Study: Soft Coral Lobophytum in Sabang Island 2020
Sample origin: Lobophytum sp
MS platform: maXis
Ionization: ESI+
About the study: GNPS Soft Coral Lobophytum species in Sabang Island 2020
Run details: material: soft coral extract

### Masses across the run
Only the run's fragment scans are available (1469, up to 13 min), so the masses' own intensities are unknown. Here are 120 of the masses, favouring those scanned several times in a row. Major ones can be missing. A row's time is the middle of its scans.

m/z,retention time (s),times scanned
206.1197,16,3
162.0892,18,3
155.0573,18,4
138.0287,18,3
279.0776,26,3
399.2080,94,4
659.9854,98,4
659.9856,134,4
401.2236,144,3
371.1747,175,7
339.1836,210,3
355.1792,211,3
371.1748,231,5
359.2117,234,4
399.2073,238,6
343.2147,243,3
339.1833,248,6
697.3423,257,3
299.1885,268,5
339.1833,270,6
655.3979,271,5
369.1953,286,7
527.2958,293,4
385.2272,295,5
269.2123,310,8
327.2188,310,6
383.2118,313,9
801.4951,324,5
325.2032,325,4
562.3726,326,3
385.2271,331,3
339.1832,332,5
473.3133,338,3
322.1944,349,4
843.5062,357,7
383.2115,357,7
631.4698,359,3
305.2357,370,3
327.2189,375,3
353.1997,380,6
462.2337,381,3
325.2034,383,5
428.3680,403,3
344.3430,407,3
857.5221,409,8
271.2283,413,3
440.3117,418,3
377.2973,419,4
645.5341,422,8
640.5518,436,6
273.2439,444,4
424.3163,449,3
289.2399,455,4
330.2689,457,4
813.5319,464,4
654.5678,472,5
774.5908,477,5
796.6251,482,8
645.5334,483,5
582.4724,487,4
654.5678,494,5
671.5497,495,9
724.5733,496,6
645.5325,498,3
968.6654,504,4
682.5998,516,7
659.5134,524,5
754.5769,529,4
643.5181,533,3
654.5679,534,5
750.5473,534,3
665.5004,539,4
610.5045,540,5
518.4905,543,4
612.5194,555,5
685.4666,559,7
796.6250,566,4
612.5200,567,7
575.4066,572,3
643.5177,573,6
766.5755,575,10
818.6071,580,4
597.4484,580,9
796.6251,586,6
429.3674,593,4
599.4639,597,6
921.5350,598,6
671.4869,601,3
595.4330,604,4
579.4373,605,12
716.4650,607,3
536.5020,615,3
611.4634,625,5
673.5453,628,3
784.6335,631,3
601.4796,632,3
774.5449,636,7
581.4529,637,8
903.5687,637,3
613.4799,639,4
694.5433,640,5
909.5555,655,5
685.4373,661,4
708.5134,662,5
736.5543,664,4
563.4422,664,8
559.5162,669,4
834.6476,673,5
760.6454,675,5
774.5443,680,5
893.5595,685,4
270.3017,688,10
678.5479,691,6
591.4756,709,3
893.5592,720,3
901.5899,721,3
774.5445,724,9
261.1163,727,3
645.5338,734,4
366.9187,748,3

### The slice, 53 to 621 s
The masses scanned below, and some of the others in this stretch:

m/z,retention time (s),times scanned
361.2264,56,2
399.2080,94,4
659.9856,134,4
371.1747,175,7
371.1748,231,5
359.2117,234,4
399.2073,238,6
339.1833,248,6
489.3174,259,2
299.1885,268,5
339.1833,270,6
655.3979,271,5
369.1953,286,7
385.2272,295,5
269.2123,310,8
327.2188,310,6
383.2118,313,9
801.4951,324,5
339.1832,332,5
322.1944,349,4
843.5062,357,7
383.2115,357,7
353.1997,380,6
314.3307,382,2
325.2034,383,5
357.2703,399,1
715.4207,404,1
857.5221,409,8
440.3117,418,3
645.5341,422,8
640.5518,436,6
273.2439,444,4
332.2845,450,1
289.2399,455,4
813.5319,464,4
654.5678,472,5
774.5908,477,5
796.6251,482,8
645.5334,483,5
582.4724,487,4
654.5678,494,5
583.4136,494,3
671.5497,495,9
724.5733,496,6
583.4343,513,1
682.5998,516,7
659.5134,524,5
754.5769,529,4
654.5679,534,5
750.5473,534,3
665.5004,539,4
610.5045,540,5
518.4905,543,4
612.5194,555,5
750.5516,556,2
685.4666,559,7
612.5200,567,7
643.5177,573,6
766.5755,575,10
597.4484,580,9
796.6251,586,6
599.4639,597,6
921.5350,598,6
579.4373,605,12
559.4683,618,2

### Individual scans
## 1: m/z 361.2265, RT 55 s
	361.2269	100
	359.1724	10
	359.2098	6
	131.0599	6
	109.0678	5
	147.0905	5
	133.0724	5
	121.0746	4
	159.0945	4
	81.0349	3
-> By mass alone: 131.0599 C8H7N2+.

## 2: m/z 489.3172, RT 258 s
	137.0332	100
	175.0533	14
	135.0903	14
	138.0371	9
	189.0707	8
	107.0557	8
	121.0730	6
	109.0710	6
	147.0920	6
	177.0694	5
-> By mass alone: 147.0920 C9H11N2+.

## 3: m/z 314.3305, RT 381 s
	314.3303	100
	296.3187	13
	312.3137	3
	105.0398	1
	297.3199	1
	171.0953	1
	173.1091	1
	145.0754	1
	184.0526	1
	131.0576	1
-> Neutral losses: H2O to 296.3187.

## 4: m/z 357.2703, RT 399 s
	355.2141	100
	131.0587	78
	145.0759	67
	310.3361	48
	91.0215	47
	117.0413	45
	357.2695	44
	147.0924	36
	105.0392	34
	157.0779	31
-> By mass alone: 145.0759 C9H9N2+.

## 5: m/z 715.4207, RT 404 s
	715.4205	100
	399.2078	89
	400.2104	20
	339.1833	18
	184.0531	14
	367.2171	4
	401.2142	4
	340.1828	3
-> Best ion formula, uncertain: C42H60NaO8+. Another ion of the same compound would help confirm this.

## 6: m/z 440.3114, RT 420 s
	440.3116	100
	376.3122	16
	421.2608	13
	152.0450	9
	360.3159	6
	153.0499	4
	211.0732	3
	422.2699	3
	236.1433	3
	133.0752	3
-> By mass alone: 152.0450 C6H6N3O2+.

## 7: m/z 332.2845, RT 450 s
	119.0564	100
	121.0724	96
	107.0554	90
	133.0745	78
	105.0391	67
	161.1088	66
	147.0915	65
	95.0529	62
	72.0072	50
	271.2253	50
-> No confident match or formula.

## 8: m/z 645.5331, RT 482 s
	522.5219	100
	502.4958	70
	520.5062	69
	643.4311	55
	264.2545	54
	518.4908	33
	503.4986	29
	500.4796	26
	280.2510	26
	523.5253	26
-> Tentative formulas, best first: C38H69N4O4+, score 0.10.

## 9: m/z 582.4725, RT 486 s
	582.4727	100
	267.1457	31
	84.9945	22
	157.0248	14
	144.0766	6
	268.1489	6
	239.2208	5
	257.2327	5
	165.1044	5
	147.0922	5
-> By mass alone: 144.0766 C5H10N3O2+.

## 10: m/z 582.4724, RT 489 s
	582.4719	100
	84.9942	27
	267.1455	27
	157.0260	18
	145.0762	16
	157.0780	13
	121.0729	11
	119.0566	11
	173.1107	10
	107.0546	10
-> By mass alone: 145.0762 C9H9N2+.

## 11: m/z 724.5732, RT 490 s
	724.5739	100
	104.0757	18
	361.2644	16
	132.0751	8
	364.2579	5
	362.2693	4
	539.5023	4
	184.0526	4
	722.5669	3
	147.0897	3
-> Unassigned.

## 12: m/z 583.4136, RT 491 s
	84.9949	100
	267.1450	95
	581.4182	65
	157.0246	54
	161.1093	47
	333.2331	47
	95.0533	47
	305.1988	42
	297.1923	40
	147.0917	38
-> By mass alone: 147.0917 C9H11N2+.

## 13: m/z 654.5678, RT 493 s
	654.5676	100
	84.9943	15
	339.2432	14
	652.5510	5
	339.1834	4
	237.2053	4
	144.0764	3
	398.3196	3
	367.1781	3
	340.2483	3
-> By mass alone: 144.0764 C5H10N3O2+.

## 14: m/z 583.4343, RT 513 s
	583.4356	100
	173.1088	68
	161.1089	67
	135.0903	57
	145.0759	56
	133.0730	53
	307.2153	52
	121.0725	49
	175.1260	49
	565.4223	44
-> Neutral losses: H2O to 565.4223. By mass alone: 145.0759 C9H9N2+.

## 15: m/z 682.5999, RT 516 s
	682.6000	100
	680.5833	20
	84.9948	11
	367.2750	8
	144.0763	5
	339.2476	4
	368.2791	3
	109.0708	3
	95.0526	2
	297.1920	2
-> By mass alone: 144.0763 C5H10N3O2+.

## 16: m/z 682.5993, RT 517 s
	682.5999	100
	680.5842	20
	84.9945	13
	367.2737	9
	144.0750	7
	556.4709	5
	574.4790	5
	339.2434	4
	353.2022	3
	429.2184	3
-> Best ion formula, uncertain: C41H80NO6+.

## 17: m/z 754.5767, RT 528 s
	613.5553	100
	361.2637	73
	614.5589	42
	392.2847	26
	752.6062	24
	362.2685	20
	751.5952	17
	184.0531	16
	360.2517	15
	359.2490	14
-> Best ion formula, uncertain: C43H81NO7P+.

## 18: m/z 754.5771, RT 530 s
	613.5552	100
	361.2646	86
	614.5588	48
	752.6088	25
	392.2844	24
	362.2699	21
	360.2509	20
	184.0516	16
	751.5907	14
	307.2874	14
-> Best ion formula, uncertain: C43H81NO7P+. Confidence 0.52.
Peaks:
- m/z 613.5552 C41H73O3+

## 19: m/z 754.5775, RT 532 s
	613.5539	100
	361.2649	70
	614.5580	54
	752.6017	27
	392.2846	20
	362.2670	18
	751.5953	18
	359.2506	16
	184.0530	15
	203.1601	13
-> Best ion formula, uncertain: C43H81NO7P+. Confidence 0.52.
Peaks:
- m/z 613.5539 C41H73O3+

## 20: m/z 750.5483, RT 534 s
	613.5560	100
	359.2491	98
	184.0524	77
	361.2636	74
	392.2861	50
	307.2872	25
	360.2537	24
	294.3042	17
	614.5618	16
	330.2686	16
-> No confident match or formula.

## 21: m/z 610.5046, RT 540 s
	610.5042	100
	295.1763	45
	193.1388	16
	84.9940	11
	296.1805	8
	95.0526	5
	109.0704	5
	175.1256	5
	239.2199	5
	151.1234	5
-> By mass alone: 151.1234 C9H15N2+.

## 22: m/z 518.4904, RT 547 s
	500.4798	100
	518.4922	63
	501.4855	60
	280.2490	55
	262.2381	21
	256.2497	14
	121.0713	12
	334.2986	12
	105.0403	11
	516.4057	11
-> Neutral losses: H2O to 500.4798.

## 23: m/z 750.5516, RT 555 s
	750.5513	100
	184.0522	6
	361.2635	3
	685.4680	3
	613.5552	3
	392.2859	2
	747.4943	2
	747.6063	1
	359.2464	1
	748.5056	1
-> Best ion formula, uncertain: C41H77NNaO9+. Another ion of the same compound would help confirm this.

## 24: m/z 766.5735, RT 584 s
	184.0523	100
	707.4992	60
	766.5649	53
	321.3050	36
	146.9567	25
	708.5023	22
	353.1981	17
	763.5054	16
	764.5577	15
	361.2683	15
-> Neutral losses: C3H9N to 707.4992.

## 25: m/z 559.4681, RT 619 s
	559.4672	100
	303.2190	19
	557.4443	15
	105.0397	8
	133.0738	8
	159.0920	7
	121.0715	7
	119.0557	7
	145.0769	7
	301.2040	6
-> By mass alone: 159.0920 C10H11N2+. Possible markers: 159.0920 (tryptophan immonium).

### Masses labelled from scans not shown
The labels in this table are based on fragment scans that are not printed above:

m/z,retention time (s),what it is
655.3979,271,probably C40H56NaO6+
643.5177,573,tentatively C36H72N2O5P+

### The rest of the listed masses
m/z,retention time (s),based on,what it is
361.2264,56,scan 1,unassigned
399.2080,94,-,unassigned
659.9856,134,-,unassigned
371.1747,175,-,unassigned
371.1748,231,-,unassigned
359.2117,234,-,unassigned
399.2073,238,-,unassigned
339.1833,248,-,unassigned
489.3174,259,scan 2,unassigned
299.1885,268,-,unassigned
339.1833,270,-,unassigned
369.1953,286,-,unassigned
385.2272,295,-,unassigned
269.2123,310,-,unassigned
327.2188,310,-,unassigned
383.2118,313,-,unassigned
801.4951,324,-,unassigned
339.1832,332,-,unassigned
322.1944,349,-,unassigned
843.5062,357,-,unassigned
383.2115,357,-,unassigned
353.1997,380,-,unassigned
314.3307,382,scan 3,unassigned
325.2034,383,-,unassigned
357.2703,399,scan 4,unassigned
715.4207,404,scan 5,tentatively C42H60NaO8+
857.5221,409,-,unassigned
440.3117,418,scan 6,unassigned
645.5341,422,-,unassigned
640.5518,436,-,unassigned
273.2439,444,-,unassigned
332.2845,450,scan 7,unassigned
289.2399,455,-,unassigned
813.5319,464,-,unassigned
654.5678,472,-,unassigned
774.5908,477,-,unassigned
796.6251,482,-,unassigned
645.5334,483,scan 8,unassigned
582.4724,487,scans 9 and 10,unassigned
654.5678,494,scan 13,unassigned
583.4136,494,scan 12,unassigned
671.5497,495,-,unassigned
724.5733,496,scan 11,unassigned
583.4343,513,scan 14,unassigned
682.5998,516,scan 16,tentatively C41H80NO6+
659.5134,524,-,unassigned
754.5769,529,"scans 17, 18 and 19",tentatively C43H81NO7P+
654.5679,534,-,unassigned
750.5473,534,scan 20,unassigned
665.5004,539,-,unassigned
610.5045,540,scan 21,unassigned
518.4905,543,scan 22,unassigned
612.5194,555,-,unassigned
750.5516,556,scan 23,tentatively C41H77NNaO9+
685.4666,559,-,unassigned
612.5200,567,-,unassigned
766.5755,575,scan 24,unassigned
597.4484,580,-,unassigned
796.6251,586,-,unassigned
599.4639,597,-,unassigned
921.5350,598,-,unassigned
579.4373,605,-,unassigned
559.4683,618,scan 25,unassigned